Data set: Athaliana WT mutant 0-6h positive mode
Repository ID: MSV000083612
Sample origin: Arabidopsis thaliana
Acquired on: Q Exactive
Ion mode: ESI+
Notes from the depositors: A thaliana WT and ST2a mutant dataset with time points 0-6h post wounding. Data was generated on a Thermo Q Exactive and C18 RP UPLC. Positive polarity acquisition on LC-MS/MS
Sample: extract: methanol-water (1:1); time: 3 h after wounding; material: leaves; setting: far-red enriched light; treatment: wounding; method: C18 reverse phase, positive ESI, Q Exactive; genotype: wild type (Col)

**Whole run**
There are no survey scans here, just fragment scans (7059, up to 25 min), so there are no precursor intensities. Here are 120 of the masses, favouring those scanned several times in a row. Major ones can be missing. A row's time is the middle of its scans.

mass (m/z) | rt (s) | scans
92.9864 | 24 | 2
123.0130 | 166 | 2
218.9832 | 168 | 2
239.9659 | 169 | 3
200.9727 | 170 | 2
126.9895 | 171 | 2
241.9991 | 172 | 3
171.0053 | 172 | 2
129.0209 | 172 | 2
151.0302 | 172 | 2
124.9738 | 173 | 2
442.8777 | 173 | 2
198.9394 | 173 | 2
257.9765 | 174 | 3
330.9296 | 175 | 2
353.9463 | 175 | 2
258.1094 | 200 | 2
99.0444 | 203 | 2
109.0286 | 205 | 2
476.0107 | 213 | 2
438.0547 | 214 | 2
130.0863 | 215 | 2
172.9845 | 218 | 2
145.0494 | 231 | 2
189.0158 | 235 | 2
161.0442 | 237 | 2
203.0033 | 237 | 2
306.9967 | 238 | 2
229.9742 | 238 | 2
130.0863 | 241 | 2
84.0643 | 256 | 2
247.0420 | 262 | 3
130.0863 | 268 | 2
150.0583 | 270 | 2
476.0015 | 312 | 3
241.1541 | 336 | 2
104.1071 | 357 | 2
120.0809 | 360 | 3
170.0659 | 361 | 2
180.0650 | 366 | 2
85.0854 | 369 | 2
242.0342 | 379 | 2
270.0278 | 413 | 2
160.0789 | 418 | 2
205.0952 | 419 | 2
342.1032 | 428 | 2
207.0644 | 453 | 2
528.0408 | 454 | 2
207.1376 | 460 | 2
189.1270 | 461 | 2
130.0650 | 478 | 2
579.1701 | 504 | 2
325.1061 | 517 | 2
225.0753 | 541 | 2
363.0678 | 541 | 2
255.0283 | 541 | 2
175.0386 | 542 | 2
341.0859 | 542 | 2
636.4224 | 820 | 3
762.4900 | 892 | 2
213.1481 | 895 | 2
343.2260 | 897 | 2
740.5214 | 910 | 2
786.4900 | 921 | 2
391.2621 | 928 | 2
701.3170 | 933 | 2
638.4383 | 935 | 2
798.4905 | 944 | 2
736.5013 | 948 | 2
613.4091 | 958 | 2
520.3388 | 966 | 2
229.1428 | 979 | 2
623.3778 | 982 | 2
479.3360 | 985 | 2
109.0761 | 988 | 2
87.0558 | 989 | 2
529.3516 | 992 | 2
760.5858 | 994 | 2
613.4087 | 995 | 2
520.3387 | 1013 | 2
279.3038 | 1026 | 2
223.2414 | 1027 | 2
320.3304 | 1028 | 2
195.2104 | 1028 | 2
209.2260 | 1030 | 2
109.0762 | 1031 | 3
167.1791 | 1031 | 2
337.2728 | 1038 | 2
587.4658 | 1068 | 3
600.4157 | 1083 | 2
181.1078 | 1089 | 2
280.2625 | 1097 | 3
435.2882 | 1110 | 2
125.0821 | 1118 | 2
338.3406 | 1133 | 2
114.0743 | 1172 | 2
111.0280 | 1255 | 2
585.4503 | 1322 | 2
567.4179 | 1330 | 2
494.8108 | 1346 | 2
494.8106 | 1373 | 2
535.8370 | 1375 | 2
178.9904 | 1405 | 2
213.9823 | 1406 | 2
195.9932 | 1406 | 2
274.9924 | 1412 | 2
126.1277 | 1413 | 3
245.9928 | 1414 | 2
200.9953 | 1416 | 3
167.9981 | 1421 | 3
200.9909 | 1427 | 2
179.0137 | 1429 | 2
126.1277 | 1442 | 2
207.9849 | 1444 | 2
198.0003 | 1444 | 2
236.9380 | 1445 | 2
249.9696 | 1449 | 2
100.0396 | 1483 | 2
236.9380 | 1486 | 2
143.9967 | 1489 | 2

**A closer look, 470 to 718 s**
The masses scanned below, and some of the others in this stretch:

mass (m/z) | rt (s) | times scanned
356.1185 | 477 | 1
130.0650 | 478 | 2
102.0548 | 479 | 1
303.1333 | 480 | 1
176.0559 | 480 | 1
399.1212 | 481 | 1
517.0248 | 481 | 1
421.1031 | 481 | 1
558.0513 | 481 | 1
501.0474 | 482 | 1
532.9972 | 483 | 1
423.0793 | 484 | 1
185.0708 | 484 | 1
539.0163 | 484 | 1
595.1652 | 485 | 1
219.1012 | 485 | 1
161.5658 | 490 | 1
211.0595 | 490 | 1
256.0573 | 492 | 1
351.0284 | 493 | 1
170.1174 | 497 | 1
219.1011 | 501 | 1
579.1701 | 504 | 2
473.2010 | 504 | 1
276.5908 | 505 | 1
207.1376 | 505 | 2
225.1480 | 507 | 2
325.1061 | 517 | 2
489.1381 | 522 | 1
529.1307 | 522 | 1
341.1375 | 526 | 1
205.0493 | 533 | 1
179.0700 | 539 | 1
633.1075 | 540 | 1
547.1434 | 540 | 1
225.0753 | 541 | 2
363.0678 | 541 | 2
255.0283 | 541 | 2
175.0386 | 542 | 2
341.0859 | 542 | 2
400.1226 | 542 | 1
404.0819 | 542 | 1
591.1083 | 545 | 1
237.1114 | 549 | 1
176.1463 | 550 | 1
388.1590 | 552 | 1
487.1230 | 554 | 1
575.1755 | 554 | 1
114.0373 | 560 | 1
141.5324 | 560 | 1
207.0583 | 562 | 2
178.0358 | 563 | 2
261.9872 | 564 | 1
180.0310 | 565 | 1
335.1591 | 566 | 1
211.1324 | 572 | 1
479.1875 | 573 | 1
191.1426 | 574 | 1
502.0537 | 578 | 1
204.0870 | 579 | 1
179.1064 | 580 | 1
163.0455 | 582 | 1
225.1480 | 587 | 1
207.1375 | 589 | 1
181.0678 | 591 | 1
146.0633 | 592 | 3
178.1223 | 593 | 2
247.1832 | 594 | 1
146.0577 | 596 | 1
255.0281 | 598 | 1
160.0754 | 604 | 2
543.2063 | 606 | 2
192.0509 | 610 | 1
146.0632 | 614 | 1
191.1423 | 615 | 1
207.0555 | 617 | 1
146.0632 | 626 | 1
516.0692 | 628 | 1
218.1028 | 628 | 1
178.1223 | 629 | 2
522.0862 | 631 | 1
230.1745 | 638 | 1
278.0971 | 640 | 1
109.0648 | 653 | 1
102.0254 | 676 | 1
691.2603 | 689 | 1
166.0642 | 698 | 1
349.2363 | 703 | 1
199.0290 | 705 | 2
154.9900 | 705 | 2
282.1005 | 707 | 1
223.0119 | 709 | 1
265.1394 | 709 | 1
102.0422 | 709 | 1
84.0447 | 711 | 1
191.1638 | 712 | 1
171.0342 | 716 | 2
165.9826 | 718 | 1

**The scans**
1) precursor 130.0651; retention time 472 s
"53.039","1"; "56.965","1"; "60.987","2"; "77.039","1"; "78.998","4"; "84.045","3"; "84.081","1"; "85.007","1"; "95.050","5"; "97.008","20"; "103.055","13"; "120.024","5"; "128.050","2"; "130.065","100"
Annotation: Precursor loses HCN to 103.055. Fragments: 103.055 C8H7+, 77.039 C6H5+. Ion formula C9H8N+; adduct and structure open.

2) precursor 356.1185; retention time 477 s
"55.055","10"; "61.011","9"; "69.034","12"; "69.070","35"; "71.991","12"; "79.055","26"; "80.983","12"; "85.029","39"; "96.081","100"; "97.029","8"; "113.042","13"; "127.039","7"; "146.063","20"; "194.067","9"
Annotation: Peaks explained: 96.081 C6H10N+, 85.029 C4H5O2+, 69.070 C5H9+. Tentatively 5-Methylthiopentyldesulfoglucosinolate, CSCCCCCC(=NO)SC1OC(CO)C(O)C(O)C1O or a related isomer (C13H25NO6S2, [M+H]+). Likely class: Organooxygen compounds.
Ranked candidates for C13H25NO6S2 [M+H]+: 5-Methylthiopentyldesulfoglucosinolate, CSCCCCCC(=NO)SC1OC(CO)C(O)C(O)C1O (0.39) | C[S+]([O-])CCCCCC(=N)SC1OC(CO)C(O)C(O)C1O (0.04) | none of these (0.57)

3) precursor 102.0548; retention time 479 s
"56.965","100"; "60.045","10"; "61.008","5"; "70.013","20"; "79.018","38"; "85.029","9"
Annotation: Assigned product ions: 85.029 C4H5O2+, 60.045 C2H6NO+. Best ion formula, uncertain: C4H8NO2+. Some main peaks are unassigned, so the spectrum may be mixed.

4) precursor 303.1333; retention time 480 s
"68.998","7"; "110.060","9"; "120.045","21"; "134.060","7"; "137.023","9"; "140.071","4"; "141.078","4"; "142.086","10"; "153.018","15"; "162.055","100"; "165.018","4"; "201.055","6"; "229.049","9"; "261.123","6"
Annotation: Best ion formula, uncertain: C16H19N2O4+. Another ion of the same compound would help confirm this.

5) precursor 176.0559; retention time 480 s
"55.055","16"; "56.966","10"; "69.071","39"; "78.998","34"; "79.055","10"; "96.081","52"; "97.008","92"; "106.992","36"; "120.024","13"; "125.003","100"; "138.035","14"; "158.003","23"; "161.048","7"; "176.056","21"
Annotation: Fragments: 96.081 C6H10N+, 79.055 C6H7+, 69.071 C5H9+, 55.055 C4H7+. Best ion formula, uncertain: C7H14NS2+. Some main peaks are unassigned, so the spectrum may be mixed.

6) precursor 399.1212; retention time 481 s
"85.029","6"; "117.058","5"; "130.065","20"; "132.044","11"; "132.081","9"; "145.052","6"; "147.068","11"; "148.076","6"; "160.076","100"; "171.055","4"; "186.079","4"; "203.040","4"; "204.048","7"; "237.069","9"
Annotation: Tentatively COc1cccc2[nH]cc(CC(=NO)SC3OC(CO)C(O)C(O)C3O)c12 or a related isomer (C17H22N2O7S, [M+H]+).
Ranked candidates for C17H22N2O7S [M+H]+: COc1cccc2[nH]cc(CC(=NO)SC3OC(CO)C(O)C(O)C3O)c12 (0.26) | COc1cccc2[nH]cc(CC(S)=NOC3OC(CO)C(O)C(O)C3O)c12 (in silico) (0.04) | none of these (0.70)

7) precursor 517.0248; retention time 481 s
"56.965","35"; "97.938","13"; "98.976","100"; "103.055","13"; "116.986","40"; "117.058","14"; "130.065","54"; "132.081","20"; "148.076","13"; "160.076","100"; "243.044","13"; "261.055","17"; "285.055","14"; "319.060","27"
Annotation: Likely calcium adduct ion: CaC17H16N3O12Na+.

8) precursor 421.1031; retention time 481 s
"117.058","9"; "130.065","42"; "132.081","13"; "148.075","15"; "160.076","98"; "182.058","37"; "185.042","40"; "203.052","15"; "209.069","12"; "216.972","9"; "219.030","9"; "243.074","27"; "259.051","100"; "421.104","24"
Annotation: Appears at about the same time as scan 6, and together they fit one molecule, C17H22N2O7S, as [M+H]+ there and [M+Na]+ here. Precursor loses C6H10O5 to 259.051. Assigned ions: 259.051 C11H12N2NaO2S+, 160.076 C10H10NO+. Tentatively COc1cccc2[nH]cc(CC(=NO)SC3OC(CO)C(O)C(O)C3O)c12 or a related isomer (C17H22N2O7S, [M+Na]+).
Ranked candidates for C17H22N2O7S [M+Na]+: COc1cccc2[nH]cc(CC(=NO)SC3OC(CO)C(O)C(O)C3O)c12 (0.21) | COn1cc(CC(=NO)SC2OC(CO)C(O)C(O)C2O)c2ccccc21 (in silico) (0.04) | none of these (0.75)

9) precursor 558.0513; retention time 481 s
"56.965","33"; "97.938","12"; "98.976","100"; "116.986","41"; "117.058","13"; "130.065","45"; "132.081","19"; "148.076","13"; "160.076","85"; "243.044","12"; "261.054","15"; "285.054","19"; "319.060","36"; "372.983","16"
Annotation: Fragments with one fitting formula: 132.081 C9H10N+, 130.065 C9H8N+.

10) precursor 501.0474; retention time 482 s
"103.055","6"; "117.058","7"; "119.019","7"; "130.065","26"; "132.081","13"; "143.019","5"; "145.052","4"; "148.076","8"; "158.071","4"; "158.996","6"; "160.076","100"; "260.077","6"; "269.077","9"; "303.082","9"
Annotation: Likely calcium adduct ion: CaC17H21N2O11S+.

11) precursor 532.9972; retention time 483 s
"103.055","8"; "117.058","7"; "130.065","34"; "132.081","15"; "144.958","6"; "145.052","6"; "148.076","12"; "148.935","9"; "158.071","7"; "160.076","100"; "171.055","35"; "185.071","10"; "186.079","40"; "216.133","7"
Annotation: Fragments with one fitting formula: 158.071 C9H8N3+, 132.081 C9H10N+, 130.065 C9H8N+, 103.055 C8H7+.

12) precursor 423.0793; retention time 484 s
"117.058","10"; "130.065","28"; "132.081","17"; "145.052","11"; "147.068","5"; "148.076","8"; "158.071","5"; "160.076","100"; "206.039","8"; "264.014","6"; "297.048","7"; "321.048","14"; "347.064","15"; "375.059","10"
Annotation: Candidate ion formulas, none certain: C14H20N2O11P+ 0.81. The first would be C14H19N2O11P as [M+H]+. If C14H20N2O11P+: fragment formulas: 160.076 C10H10NO+, 130.065 C9H8N+.

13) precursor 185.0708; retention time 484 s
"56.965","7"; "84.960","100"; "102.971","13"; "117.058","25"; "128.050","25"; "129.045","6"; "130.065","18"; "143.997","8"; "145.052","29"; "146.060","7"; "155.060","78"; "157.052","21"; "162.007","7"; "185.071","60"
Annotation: Precursor loses CH2O to 155.060. Fragments with one fitting formula: 130.065 C9H8N+, 129.045 C8H5N2+, 128.050 C9H6N+.

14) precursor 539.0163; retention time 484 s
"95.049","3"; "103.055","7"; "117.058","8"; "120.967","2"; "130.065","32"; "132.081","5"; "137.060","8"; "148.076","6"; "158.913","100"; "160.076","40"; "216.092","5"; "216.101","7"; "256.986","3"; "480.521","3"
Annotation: Fragments with one fitting formula: 130.065 C9H8N+, 103.055 C8H7+.

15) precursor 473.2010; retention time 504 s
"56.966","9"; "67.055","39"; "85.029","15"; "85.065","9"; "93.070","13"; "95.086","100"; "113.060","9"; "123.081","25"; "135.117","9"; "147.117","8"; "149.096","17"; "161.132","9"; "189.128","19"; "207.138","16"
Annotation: Precursor loses C12H20O10 to 149.096. Fragments: 95.086 C7H11+, 67.055 C5H7+. Likely formula C22H32O11 ([M+H]+, ion C22H33O11+).

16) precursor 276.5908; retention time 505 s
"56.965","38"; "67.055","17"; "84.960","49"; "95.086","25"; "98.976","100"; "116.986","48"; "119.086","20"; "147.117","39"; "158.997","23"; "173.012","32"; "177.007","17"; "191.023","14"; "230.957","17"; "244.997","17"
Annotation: Fragments with one fitting formula: 67.055 C5H7+.

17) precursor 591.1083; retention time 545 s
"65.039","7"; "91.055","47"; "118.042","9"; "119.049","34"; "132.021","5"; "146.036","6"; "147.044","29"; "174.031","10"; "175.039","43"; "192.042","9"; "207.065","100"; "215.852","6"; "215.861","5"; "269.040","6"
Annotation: Fragments with one fitting formula: 91.055 C7H7+, 65.039 C5H5+. Candidate ion formulas, none certain: C25H23N2O15+ 0.16; C28H24NaO13+ 0.10.

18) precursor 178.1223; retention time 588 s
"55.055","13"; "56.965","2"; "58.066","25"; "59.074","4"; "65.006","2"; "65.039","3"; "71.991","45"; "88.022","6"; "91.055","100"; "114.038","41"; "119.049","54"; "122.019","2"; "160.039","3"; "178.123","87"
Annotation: Fragment formulas: 119.049 C8H7O+, 91.055 C7H7+, 58.066 C3H8N+, 55.055 C4H7+. Ion formula C11H16NO+; adduct and structure open.
Ranked candidates for C11H16NO [M]+: trimethyl-(2-oxo-1-phenylethyl)azanium, C[N+](C)(C)C(C=O)c1ccccc1 (0.09) | (4-formylphenyl)methyl-trimethylazanium, C[N+](C)(C)Cc1ccc(C=O)cc1 (0.09) | trimethyl(phenacyl)azanium, C[N+](C)(C)CC(=O)c1ccccc1 (0.07) | none of these (0.75)

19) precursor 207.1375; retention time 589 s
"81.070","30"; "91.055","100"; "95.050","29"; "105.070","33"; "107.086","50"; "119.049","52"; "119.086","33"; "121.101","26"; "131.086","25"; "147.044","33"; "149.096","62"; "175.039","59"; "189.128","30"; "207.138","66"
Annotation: Assigned ions: 149.096 C10H13O+, 119.086 C9H11+, 119.049 C8H7O+, 107.086 C8H11+, 105.070 C8H9+, 91.055 C7H7+. Ion formula C13H19O2+; adduct and structure open.

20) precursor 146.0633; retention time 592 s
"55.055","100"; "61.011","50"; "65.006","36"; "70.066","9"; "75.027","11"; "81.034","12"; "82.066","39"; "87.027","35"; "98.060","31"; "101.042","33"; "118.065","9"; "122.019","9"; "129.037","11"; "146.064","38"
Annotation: Ion formula C6H12NOS+; adduct and structure open. Likely class: Sulfoxides.

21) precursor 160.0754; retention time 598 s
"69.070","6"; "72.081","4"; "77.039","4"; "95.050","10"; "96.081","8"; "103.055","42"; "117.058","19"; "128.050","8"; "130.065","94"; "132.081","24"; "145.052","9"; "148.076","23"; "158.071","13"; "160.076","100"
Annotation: Fragments: 132.081 C9H10N+, 130.065 C9H8N+, 103.055 C8H7+, 95.050 C6H7O+. Ion formula C10H10NO+; adduct and structure open. Likely class: Indoles and derivatives.

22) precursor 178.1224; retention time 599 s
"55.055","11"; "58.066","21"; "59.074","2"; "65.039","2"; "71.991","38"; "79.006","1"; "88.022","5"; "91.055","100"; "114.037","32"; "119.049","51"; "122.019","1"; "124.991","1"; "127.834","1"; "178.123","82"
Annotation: Assigned product ions: 119.049 C8H7O+, 91.055 C7H7+, 58.066 C3H8N+. Ion formula C11H16NO+; adduct and structure open.
Ranked candidates for C11H16NO [M]+: trimethyl-(2-oxo-1-phenylethyl)azanium, C[N+](C)(C)C(C=O)c1ccccc1 (0.09) | (4-formylphenyl)methyl-trimethylazanium, C[N+](C)(C)Cc1ccc(C=O)cc1 (0.09) | trimethyl(phenacyl)azanium, C[N+](C)(C)CC(=O)c1ccccc1 (0.07) | none of these (0.75)

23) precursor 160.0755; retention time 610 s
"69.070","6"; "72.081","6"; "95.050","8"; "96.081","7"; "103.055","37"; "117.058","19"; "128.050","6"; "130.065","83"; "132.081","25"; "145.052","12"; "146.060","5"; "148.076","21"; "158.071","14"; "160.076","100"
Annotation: Assigned ions: 132.081 C9H10N+, 130.065 C9H8N+, 103.055 C8H7+, 95.050 C6H7O+. Ion formula C10H10NO+; adduct and structure open. Likely class: Indoles and derivatives.

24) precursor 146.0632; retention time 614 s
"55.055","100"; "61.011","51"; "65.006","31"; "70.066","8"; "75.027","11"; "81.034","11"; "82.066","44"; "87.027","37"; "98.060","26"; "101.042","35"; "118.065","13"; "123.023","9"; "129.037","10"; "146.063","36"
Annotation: Ion formula C6H12NOS+; adduct and structure open. Likely class: Sulfoxides.

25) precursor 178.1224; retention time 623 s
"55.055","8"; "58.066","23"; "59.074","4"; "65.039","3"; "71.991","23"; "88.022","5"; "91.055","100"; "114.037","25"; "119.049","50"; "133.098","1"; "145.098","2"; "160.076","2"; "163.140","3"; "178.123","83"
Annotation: Fragment formulas: 119.049 C8H7O+, 91.055 C7H7+, 58.066 C3H8N+, 55.055 C4H7+. Ion formula C11H16NO+; adduct and structure open.
Ranked candidates for C11H16NO [M]+: trimethyl-(2-oxo-1-phenylethyl)azanium, C[N+](C)(C)C(C=O)c1ccccc1 (0.09) | (4-formylphenyl)methyl-trimethylazanium, C[N+](C)(C)Cc1ccc(C=O)cc1 (0.09) | trimethyl(phenacyl)azanium, C[N+](C)(C)CC(=O)c1ccccc1 (0.07) | none of these (0.75)

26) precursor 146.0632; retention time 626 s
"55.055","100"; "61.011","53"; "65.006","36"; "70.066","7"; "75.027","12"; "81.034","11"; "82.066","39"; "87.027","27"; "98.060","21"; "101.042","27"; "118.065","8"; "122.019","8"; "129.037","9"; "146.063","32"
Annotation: Fragments: 101.042 C5H9S+, 87.027 C4H7S+, 82.066 C5H8N+, 65.006 CH5OS+, 61.011 C2H5S+, 55.055 C4H7+. Ion formula C6H12NOS+; adduct and structure open. Likely class: Sulfoxides.

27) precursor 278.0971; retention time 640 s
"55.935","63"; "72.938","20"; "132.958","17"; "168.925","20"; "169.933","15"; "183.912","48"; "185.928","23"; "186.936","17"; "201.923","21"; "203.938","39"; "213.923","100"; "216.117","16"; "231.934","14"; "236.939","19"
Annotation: Likely iron adduct ion: FeC11H25NOCl+.

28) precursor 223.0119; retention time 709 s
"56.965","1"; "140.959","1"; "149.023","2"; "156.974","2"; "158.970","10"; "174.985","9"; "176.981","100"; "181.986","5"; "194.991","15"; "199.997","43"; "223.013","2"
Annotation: Likely metal adduct ion.

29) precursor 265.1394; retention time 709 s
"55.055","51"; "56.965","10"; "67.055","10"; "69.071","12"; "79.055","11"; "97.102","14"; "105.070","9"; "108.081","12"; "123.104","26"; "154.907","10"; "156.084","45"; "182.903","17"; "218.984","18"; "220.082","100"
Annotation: Precursor loses C2H7N to 220.082. Fragments with one fitting formula: 97.102 C7H13+, 79.055 C6H7+, 69.071 C5H9+, 67.055 C5H7+, 55.055 C4H7+. Candidate ion formulas, none certain: C11H25N2OS2+ 0.23.

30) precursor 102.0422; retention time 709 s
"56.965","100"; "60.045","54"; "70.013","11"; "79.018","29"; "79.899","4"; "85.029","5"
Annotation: Fragments with one fitting formula: 60.045 C2H6NO+.

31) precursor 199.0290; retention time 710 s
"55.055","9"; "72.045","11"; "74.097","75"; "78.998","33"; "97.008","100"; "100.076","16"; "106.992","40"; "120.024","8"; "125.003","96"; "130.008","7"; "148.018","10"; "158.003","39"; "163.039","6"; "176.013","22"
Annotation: Fragments with one fitting formula: 72.045 C3H6NO+, 55.055 C4H7+.

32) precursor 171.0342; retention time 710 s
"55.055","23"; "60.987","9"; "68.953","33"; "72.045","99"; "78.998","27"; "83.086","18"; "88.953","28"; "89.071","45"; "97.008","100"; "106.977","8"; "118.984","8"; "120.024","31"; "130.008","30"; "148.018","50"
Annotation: Fragments with one fitting formula: 55.055 C4H7+.

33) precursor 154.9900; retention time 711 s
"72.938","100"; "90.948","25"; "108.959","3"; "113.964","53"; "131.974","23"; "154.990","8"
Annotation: Likely inorganic or metal-containing ion.

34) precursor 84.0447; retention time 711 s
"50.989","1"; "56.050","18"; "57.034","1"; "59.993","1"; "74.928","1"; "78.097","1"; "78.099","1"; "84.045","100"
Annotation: Precursor loses CO to 56.050. Fragment formulas: 57.034 C3H5O+, 56.050 C3H6N+. Likely formula C4H5NO ([M+H]+, ion C4H6NO+).

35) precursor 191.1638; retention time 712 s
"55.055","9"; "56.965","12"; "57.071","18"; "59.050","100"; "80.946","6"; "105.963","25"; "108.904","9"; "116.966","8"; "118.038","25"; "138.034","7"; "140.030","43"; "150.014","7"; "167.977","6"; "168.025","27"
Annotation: Fragments: 59.050 C3H7O+, 57.071 C4H9+, 55.055 C4H7+. Likely formula C10H22O3 ([M+H]+, ion C10H23O3+). Some main peaks are unassigned, so the spectrum may be mixed.

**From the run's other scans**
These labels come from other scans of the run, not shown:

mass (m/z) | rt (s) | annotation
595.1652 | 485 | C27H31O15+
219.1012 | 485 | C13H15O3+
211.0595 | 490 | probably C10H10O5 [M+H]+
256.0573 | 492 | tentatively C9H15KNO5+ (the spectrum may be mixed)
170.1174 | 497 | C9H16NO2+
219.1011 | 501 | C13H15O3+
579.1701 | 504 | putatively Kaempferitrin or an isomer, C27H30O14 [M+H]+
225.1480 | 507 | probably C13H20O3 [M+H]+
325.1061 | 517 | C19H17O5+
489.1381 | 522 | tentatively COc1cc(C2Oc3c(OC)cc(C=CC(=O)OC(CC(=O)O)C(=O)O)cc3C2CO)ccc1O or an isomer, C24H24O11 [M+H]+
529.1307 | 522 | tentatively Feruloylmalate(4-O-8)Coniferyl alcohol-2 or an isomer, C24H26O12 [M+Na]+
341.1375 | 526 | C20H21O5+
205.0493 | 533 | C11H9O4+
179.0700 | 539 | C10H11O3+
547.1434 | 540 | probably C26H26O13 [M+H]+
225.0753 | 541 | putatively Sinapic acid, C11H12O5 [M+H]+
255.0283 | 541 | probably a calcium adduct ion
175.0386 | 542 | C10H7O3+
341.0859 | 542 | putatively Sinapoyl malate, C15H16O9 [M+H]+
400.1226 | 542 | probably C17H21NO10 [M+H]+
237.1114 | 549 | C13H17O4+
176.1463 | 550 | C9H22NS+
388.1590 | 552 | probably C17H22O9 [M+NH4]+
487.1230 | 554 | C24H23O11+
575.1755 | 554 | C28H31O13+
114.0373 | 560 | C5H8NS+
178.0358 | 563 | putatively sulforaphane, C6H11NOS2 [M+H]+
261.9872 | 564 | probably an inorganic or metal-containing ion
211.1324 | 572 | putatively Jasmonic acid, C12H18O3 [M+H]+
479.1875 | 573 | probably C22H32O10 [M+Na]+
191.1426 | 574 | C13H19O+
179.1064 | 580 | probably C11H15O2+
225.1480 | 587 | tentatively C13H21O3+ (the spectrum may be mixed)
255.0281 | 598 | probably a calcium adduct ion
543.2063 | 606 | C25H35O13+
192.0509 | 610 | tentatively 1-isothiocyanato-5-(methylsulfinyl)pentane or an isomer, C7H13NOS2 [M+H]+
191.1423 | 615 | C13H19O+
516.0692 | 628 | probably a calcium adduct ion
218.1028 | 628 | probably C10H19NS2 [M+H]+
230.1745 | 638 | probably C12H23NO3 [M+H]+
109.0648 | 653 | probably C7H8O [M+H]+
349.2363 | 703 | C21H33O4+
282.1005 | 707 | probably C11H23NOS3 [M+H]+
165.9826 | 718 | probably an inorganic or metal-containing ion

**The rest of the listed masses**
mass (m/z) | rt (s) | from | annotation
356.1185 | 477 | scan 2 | tentatively 5-Methylthiopentyldesulfoglucosinolate or an isomer, C13H25NO6S2 [M+H]+
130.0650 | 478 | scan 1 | probably C9H8N+
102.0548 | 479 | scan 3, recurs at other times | tentatively C4H8NO2+ (the spectrum may be mixed) (perhaps background, or a peak's tail)
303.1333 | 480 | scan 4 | tentatively C16H19N2O4+
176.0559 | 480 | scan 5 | tentatively C7H14NS2+ (the spectrum may be mixed)
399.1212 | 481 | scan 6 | tentatively COc1cccc2[nH]cc(CC(=NO)SC3OC(CO)C(O)C(O)C3O)c12 or an isomer, C17H22N2O7S [M+H]+
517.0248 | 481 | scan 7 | probably a calcium adduct ion
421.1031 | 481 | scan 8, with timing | probably [M+Na]+ of the molecule that gives 399.1212 (C17H22N2O7S)
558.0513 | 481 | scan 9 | unknown
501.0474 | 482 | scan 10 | probably a calcium adduct ion
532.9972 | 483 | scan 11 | unknown
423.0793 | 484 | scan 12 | unknown
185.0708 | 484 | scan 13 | unknown
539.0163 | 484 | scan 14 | unknown
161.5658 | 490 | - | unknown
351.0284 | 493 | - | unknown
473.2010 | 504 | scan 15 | probably C22H32O11 [M+H]+
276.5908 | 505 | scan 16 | unknown
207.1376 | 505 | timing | probably [M+H-H2O]+ of the molecule that gives 225.1480 (C13H20O3)
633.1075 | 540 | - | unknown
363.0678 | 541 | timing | probably [M+Na]+ of the molecule that gives 341.0859 (putatively Sinapoyl malate)
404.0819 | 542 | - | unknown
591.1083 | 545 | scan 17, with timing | probably [M+2Na-H]+ of the molecule that gives 547.1434 (C26H26O13)
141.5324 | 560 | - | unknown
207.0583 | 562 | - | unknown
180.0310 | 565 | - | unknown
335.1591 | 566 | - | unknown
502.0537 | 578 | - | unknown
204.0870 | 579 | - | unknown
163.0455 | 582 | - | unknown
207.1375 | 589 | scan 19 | C13H19O2+
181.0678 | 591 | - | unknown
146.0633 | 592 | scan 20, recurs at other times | C6H12NOS+ (perhaps background, or a peak's tail)
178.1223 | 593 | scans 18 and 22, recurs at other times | C11H16NO+ (perhaps background, or a peak's tail)
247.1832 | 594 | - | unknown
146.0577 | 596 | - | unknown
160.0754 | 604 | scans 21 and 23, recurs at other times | C10H10NO+ (perhaps background, or a peak's tail)
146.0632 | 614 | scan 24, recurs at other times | C6H12NOS+ (perhaps background, or a peak's tail)
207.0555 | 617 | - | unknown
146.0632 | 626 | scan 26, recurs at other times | C6H12NOS+ (perhaps background, or a peak's tail)
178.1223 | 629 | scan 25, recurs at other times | C11H16NO+ (perhaps background, or a peak's tail)
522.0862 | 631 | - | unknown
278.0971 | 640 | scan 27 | probably an iron adduct ion
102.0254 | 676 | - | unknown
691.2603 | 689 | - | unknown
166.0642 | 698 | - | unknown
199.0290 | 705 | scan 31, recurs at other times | unknown (perhaps background, or a peak's tail)
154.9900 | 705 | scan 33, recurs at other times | probably an inorganic or metal-containing ion (perhaps background, or a peak's tail)
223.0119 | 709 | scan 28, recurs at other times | probably a metal adduct ion (perhaps background, or a peak's tail)
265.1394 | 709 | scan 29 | unknown
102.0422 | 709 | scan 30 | unknown
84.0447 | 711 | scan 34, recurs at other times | probably C4H5NO [M+H]+ (perhaps background, or a peak's tail)
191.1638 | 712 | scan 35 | probably C10H22O3 [M+H]+ (the spectrum may be mixed)
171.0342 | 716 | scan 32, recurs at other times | unknown (perhaps background, or a peak's tail)

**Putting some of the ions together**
- At 481 s, 2 masses probably come from one molecule, tentatively COc1cccc2[nH]cc(CC(=NO)SC3OC(CO)C(O)C(O)C3O)c12 or an isomer (C17H22N2O7S): 399.1212 [M+H]+ and 421.1031 [M+Na]+.
- At 507 s, 2 masses probably come from one molecule, C13H20O3: 225.1480 [M+H]+ and 207.1376 [M+H-H2O]+.
- At 540 s, 2 masses probably come from one molecule, C26H26O13: 547.1434 [M+H]+ and 591.1083 [M+2Na-H]+.
- At 542 s, 2 masses probably come from one molecule, putatively Sinapoyl malate (C15H16O9): 341.0859 [M+H]+ and 363.0678 [M+Na]+.